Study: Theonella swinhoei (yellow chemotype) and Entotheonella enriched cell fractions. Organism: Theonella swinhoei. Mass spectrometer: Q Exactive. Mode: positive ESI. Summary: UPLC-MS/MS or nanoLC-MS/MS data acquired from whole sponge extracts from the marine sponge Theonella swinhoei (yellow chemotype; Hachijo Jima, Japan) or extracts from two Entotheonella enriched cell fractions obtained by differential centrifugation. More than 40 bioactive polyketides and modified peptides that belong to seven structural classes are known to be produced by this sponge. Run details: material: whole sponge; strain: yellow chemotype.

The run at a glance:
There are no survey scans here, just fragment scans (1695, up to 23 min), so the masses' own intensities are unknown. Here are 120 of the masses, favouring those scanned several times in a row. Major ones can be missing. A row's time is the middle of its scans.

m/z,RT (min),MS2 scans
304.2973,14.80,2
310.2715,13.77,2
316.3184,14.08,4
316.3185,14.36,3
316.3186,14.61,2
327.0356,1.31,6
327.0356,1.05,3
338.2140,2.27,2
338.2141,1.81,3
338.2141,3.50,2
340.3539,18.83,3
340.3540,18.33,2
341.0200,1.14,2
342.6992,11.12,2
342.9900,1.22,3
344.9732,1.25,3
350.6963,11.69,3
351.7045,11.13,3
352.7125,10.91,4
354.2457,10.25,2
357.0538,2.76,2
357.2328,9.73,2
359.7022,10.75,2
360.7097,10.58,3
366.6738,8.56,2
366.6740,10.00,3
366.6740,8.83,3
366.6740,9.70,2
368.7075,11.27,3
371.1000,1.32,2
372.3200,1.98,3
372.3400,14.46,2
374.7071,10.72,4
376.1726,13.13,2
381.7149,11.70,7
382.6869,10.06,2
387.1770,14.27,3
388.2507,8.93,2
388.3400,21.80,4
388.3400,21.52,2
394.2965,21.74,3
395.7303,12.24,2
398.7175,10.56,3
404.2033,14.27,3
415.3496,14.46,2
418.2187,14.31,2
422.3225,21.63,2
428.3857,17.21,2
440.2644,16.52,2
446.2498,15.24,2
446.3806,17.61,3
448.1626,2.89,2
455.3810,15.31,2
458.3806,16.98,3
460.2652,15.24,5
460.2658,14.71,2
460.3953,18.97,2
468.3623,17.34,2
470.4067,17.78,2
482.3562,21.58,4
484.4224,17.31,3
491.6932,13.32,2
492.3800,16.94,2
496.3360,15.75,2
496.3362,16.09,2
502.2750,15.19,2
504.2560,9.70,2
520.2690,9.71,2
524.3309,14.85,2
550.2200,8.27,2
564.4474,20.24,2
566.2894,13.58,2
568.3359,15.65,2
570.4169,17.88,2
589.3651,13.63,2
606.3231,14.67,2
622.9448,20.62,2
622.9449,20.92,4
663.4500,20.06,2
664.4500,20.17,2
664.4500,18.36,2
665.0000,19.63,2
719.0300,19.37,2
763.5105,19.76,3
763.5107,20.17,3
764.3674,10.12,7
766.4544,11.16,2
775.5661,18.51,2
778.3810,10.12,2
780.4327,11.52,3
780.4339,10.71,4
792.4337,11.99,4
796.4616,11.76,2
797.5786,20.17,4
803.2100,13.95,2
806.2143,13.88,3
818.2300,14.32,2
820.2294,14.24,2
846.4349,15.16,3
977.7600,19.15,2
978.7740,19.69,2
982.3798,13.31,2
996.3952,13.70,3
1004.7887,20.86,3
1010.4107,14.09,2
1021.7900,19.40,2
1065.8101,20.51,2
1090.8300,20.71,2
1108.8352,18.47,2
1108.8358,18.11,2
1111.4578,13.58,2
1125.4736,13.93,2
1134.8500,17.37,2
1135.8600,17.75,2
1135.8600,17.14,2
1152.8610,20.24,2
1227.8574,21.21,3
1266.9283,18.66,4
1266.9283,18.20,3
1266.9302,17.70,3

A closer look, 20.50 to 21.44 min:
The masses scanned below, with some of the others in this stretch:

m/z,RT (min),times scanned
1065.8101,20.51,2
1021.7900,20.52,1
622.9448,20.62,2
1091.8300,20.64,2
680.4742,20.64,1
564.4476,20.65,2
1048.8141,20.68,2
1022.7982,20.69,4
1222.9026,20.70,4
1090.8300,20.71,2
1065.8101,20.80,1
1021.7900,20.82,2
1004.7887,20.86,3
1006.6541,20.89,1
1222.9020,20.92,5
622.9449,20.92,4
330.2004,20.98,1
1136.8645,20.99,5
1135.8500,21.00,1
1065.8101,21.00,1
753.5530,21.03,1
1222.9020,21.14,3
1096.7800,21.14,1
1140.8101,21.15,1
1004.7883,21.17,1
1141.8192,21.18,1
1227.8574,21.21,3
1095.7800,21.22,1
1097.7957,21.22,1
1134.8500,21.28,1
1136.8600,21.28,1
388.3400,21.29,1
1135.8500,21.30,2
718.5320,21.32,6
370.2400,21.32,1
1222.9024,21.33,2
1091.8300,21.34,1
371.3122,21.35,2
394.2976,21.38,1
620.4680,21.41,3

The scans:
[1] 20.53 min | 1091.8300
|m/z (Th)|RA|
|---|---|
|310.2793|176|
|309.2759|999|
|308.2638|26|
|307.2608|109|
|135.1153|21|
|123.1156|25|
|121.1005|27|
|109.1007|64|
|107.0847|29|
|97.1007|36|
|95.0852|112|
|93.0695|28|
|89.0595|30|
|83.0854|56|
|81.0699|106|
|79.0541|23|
Small ions: 109.1007 C8H13+, 95.0852 C7H11+, 83.0854 C6H11+, 81.0699 C6H9+. No formula scored well. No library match.

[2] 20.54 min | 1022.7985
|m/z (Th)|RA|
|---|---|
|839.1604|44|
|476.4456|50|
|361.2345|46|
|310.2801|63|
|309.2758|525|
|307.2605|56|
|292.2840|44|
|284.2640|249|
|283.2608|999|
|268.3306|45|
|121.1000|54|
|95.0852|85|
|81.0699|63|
Small ions: 121.1000 C9H13+, 95.0852 C7H11+, 81.0699 C6H9+. No formula scored well. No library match.

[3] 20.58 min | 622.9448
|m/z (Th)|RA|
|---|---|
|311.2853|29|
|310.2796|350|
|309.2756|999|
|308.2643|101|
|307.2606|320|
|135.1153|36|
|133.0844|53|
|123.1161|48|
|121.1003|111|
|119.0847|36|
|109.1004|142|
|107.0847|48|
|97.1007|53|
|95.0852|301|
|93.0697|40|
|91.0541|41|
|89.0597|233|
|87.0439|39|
Small ions: 121.1003 C9H13+, 109.1004 C8H13+, 97.1007 C7H13+, 95.0852 C7H11+, 89.0597 C4H9O2+. No formula scored well. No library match.

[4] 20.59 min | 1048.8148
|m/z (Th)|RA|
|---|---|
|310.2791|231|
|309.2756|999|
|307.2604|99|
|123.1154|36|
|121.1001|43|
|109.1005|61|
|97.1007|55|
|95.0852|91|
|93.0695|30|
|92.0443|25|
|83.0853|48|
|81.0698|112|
Ion C58H114NO14+, likely [M+NH4]+ of C58H110O14; structure open. Estimated probability 0.89.
Peak assignments: 81.0698 C6H9+; 83.0853 C6H11+; 95.0852 C7H11+; 97.1007 C7H13+; 109.1005 C8H13+; 121.1001 C9H13+; 307.2604 C20H35O2+; 309.2756 C20H37O2+
Ranked candidates for C58H110O14 [M+NH4]+: CCCCCCCCC=CCCCCCCCC(=O)OCCOCCOCCOCCOCCOCCOCCOCCOCCOCCOCCOC(=O)CCCCCCCC=CCCCCCCCC (in silico) (0.20); something else (0.80)

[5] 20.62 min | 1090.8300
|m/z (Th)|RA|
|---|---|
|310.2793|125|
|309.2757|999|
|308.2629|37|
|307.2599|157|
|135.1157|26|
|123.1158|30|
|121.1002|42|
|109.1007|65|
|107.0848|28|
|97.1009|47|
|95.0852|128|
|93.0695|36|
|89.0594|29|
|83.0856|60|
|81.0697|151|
Best ion formula, uncertain: C60H116NO15+. Estimated probability 0.61.
Peak assignments: 81.0697 C6H9+; 83.0856 C6H11+; 95.0852 C7H11+; 97.1009 C7H13+; 109.1007 C8H13+; 121.1002 C9H13+; 307.2599 C20H35O2+; 309.2757 C20H37O2+
Ranked candidates for C60H112O15 [M+NH4]+: CCCCCC=CCC=CCCCCCCCC(=O)OCCOCCOCCOCCOCCOCCOCCOCCOCCOCCOCCOCCOC(=O)CCCCCCCC=CCCCCCCCC (in silico) (0.12); something else (0.88)

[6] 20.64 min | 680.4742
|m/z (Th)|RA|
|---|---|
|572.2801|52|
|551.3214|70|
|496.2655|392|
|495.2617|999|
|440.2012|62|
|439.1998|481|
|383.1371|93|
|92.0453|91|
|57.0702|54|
[M+NH4]+ of C42H63O4P; a weak lead is Tris(2,4-di-tert-butylphenyl)phosphate, CC(C)(C)c1ccc(OP(=O)(Oc2ccc(C(C)(C)C)cc2C(C)(C)C)Oc2ccc(C(C)(C)C)cc2C(C)(C)C)c(C(C)(C)C)c1 or something close to it. Estimated probability 0.62.
Peak assignments: 57.0702 C4H9+; 383.1371 C22H24O4P+; 439.1998 C26H32O4P+; 495.2617 C30H40O4P+ (loss of C12H27N)
Ranked candidates for C42H63O4P [M+NH4]+: Tris(2,4-di-tert-butylphenyl)phosphate, CC(C)(C)c1ccc(OP(=O)(Oc2ccc(C(C)(C)C)cc2C(C)(C)C)Oc2ccc(C(C)(C)C)cc2C(C)(C)C)c(C(C)(C)C)c1 (0.47); tris(3,5-ditert-butylphenyl) phosphate, CC(C)(C)c1cc(OP(=O)(Oc2cc(C(C)(C)C)cc(C(C)(C)C)c2)Oc2cc(C(C)(C)C)cc(C(C)(C)C)c2)cc(C(C)(C)C)c1 (0.03); something else (0.50)

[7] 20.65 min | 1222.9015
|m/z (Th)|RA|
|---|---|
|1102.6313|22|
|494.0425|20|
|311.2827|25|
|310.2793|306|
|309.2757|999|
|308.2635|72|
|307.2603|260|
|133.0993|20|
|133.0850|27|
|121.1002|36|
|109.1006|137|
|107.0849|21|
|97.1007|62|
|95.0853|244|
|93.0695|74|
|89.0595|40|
Ion C66H128NO18+, likely [2M+NH4]+ of C33H62O9; structure open. This ion alone may not settle the call. Estimated probability 0.88.
Peak assignments: 93.0695 C7H9+; 95.0853 C7H11+; 97.1007 C7H13+; 109.1006 C8H13+; 307.2603 C20H35O2+; 309.2757 C20H37O2+

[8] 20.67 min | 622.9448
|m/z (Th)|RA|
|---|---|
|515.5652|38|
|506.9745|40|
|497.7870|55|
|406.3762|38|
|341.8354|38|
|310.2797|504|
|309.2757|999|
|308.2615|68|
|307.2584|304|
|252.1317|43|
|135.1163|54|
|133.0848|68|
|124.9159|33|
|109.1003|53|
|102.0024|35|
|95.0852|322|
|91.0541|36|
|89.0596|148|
Small ions: 135.1163 C10H15+, 109.1003 C8H13+, 95.0852 C7H11+, 89.0596 C4H9O2+. No formula scored well. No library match.

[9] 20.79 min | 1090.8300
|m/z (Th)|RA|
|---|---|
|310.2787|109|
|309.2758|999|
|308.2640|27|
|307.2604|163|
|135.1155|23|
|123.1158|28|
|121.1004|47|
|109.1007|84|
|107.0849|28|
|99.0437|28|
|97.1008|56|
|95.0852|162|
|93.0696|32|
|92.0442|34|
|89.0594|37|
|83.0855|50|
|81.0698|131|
Best ion formula, uncertain: C60H116NO15+. Estimated probability 0.61.
Peak assignments: 81.0698 C6H9+; 83.0855 C6H11+; 95.0852 C7H11+; 97.1008 C7H13+; 109.1007 C8H13+; 121.1004 C9H13+; 307.2604 C20H35O2+; 309.2758 C20H37O2+
Ranked candidates for C60H112O15 [M+NH4]+: CCCCCC=CCC=CCCCCCCCC(=O)OCCOCCOCCOCCOCCOCCOCCOCCOCCOCCOCCOCCOC(=O)CCCCCCCC=CCCCCCCCC (in silico) (0.12); something else (0.88)

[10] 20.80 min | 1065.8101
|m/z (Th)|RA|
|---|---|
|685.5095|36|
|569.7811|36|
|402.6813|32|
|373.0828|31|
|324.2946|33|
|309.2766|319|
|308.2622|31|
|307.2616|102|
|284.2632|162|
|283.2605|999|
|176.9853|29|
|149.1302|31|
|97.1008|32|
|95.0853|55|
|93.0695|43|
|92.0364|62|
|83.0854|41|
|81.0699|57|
Small ions: 95.0853 C7H11+, 81.0699 C6H9+. No formula scored well. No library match.

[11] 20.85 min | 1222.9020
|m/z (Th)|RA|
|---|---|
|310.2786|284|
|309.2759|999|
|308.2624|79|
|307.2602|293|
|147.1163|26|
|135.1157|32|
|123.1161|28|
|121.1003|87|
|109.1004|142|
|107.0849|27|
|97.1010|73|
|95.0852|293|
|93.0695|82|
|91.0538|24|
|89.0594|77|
Ion C66H128NO18+, likely [2M+NH4]+ of C33H62O9; structure open. This ion alone may not settle the call. Estimated probability 0.88.
Peak assignments: 93.0695 C7H9+; 95.0852 C7H11+; 97.1010 C7H13+; 109.1004 C8H13+; 121.1003 C9H13+; 307.2602 C20H35O2+; 309.2759 C20H37O2+

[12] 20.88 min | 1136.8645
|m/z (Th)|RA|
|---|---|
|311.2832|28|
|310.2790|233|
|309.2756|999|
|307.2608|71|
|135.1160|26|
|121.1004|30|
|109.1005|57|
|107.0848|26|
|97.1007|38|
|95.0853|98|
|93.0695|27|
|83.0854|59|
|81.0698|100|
Small ions: 109.1005 C8H13+, 95.0853 C7H11+, 83.0854 C6H11+, 81.0698 C6H9+. No formula scored well. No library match.

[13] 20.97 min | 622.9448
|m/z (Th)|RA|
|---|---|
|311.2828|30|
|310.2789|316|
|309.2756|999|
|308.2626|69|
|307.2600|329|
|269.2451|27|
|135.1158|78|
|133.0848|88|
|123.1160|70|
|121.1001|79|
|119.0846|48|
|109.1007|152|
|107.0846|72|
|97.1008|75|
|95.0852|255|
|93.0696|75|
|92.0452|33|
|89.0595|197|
Small ions: 135.1158 C10H15+, 123.1160 C9H15+, 121.1001 C9H13+, 109.1007 C8H13+, 107.0846 C8H11+, 97.1008 C7H13+, 95.0852 C7H11+, 93.0696 C7H9+, 89.0595 C4H9O2+. No formula scored well. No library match.

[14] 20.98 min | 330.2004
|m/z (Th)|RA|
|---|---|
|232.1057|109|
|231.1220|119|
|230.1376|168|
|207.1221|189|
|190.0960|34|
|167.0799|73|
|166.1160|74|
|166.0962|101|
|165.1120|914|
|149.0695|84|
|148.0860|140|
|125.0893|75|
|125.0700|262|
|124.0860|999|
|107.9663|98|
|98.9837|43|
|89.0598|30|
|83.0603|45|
Small ions: 166.0962 C8H12N3O+, 148.0860 C8H10N3+, 124.0860 C6H10N3+. No formula scored well. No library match.

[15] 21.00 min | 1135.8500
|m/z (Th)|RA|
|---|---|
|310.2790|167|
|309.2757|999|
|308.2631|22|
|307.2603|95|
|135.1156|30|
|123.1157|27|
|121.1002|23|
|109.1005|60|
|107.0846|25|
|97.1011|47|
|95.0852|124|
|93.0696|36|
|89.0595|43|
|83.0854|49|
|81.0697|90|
Small ions: 109.1005 C8H13+, 95.0852 C7H11+, 81.0697 C6H9+. No formula scored well. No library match.

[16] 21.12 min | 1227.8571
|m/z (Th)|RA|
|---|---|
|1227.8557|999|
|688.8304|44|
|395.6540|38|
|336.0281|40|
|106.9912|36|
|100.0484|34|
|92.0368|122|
The ion is C66H124NaO18+. This ion alone may not settle the call.

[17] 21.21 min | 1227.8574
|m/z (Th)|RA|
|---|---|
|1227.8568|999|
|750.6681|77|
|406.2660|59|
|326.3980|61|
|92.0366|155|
The ion is C66H124NaO18+. This ion alone may not settle the call.

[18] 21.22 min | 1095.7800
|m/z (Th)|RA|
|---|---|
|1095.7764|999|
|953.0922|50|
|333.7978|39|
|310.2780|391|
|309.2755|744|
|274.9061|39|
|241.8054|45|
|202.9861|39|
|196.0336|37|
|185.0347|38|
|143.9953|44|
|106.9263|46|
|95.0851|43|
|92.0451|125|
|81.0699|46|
Small ions: 95.0851 C7H11+, 81.0699 C6H9+. No formula scored well. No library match.

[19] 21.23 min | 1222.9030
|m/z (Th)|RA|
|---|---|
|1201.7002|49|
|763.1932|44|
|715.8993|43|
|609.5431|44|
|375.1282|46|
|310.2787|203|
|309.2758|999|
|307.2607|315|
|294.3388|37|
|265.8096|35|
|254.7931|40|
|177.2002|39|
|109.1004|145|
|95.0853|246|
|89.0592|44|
Ion C66H128NO18+, likely [2M+NH4]+ of C33H62O9; structure open. This ion alone may not settle the call. Estimated probability 0.88.
Peak assignments: 95.0853 C7H11+; 109.1004 C8H13+; 307.2607 C20H35O2+; 309.2758 C20H37O2+

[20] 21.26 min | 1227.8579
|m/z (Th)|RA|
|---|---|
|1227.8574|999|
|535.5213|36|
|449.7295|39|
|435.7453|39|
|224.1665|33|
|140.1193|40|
Best ion formula, uncertain: C66H124NaO18+. This ion alone may not settle the call.

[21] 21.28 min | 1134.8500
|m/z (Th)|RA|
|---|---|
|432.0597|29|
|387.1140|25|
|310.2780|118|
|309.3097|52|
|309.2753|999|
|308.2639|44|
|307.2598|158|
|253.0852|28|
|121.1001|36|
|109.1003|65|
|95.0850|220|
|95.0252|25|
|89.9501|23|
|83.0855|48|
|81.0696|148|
Small ions: 109.1003 C8H13+, 95.0850 C7H11+, 81.0696 C6H9+. No formula scored well. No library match.

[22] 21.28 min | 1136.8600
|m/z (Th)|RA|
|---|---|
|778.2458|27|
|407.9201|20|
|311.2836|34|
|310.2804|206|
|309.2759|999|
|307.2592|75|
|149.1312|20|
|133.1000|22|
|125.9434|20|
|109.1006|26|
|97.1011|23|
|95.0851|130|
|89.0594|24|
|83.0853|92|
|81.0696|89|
Small ions: 95.0851 C7H11+, 83.0853 C6H11+, 81.0696 C6H9+. No formula scored well. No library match.

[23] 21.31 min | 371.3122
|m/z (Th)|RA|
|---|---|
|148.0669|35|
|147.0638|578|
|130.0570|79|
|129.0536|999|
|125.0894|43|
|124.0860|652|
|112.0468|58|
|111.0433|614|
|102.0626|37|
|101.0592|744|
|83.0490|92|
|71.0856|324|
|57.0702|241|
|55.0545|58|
Likely Di(2-ethylhexyl) adipate, CCCCC(CC)COC(=O)CCCCC(=O)OCC(CC)CCCC (C22H42O4, [M+H]+). Estimated probability 0.87. Class: Fatty Acyls.
Peak assignments: 55.0545 C4H7+; 57.0702 C4H9+ (*CCCC); 71.0856 C5H11+; 83.0490 C5H7O+; 101.0592 C5H9O2+; 111.0433 C6H7O2+; 129.0536 C6H9O3+; 147.0638 C6H11O4+
Ranked candidates for C22H42O4 [M+H]+: Di(2-ethylhexyl) adipate, CCCCC(CC)COC(=O)CCCCC(=O)OCC(CC)CCCC (0.87); something else (0.13)

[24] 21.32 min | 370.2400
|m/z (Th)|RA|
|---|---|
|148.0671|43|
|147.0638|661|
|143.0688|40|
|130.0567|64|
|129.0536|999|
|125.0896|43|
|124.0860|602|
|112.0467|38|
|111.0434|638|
Small ions: 124.0860 C6H10N3+, 111.0434 C6H7O2+. Candidate ion formulas, none certain: C16H36NO8+ 0.49. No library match.

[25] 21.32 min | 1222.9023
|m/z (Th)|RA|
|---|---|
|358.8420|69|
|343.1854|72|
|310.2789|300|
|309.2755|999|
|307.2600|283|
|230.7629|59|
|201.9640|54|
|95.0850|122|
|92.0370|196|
Ion C66H128NO18+, likely [2M+NH4]+ of C33H62O9; structure open. This ion alone may not settle the call. Estimated probability 0.88.
Peak assignments: 95.0850 C7H11+; 307.2600 C20H35O2+; 309.2755 C20H37O2+

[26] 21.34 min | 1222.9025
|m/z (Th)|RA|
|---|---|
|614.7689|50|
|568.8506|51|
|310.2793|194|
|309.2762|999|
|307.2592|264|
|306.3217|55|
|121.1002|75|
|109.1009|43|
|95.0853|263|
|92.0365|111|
Ion C66H128NO18+, likely [2M+NH4]+ of C33H62O9; structure open. This ion alone may not settle the call. Estimated probability 0.88.
Peak assignments: 95.0853 C7H11+; 109.1009 C8H13+; 121.1002 C9H13+; 309.2762 C20H37O2+

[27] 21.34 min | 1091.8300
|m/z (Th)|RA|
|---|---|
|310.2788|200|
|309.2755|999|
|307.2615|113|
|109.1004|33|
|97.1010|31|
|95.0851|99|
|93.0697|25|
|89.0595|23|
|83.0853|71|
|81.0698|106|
Small ions: 95.0851 C7H11+, 83.0853 C6H11+, 81.0698 C6H9+. No formula scored well. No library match.

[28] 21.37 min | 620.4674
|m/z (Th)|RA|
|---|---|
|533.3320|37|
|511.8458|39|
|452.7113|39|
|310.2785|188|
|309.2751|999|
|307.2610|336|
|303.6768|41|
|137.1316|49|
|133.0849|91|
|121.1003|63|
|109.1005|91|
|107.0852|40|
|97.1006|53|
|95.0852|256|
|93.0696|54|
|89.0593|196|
Ion C33H66NO9+, likely [M+NH4]+ of C33H62O9; structure open. Some main peaks are unassigned, so the spectrum may be mixed.

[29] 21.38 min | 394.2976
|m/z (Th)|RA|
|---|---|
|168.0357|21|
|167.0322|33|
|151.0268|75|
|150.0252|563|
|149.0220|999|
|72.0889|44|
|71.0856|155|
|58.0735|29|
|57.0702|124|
Small ions: 71.0856 C5H11+, 57.0702 C4H9+. No formula scored well. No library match.

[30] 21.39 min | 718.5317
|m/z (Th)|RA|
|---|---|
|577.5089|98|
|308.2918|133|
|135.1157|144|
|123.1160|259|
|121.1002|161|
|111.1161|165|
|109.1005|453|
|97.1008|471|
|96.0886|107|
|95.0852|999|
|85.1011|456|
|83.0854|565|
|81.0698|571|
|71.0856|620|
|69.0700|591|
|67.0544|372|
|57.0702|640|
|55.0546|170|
[M+H]+ of PE 34:1, C39H76NO8P. Estimated probability 0.95.
Peak assignments: 55.0546 C4H7+; 57.0702 C4H9+; 67.0544 C5H7+; 69.0700 C5H9+; 71.0856 C5H11+; 81.0698 C6H9+; 83.0854 C6H11+; 85.1011 C6H13+; 95.0852 C7H11+; 97.1008 C7H13+; 109.1005 C8H13+; 111.1161 C8H15+; 121.1002 C9H13+; 123.1160 C9H15+; 135.1157 C10H15+; 308.2918 C20H38NO+

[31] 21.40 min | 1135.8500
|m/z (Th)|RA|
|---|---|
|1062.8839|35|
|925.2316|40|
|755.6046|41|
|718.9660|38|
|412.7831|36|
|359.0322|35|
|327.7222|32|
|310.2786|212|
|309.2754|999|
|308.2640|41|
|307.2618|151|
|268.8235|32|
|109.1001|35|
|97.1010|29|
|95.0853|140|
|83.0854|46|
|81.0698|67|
Small ions: 95.0853 C7H11+, 81.0698 C6H9+. No formula scored well. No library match.

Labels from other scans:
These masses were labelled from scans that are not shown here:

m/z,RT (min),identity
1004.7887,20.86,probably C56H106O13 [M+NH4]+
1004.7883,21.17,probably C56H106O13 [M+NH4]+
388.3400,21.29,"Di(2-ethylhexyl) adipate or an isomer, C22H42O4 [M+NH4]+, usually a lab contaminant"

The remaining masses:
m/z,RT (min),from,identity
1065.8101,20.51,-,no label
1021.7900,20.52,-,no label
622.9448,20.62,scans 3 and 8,no label
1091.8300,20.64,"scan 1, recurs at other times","no label (perhaps background, or a peak's tail)"
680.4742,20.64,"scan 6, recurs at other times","tentatively Tris(2,4-di-tert-butylphenyl)phosphate or an isomer, C42H63O4P [M+NH4]+, usually a lab contaminant (perhaps background, or a peak's tail)"
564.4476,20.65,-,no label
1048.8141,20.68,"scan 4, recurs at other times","probably C58H110O14 [M+NH4]+ (perhaps background, or a peak's tail)"
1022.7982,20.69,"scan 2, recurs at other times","no label (perhaps background, or a peak's tail)"
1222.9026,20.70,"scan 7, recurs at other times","probably C33H62O9 [2M+NH4]+ (perhaps background, or a peak's tail)"
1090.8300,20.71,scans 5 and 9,tentatively C60H116NO15+
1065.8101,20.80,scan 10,no label
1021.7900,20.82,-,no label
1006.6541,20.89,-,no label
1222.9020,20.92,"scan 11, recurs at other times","probably C33H62O9 [2M+NH4]+ (perhaps background, or a peak's tail)"
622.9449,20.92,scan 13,no label
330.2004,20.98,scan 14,no label
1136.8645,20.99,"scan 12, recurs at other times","no label (perhaps background, or a peak's tail)"
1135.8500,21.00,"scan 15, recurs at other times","no label (perhaps background, or a peak's tail)"
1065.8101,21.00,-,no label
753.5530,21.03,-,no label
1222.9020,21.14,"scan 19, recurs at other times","probably C33H62O9 [2M+NH4]+ (perhaps background, or a peak's tail)"
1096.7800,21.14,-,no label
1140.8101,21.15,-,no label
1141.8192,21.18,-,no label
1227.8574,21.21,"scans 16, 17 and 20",probably C66H124NaO18+
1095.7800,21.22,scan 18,no label
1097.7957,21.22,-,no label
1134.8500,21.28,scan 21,no label
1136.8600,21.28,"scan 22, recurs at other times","no label (perhaps background, or a peak's tail)"
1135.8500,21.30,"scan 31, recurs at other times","no label (perhaps background, or a peak's tail)"
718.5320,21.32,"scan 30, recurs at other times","PE 34:1, C39H76NO8P [M+H]+ (perhaps background, or a peak's tail)"
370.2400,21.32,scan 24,no label
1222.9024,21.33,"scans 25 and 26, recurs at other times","probably C33H62O9 [2M+NH4]+ (perhaps background, or a peak's tail)"
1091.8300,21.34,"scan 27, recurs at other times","no label (perhaps background, or a peak's tail)"
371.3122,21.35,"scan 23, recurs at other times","likely Di(2-ethylhexyl) adipate, C22H42O4 [M+H]+, usually a lab contaminant (perhaps background, or a peak's tail)"
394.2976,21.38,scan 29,no label
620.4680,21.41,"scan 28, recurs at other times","probably C33H62O9 [M+NH4]+ (the spectrum may be mixed) (perhaps background, or a peak's tail)"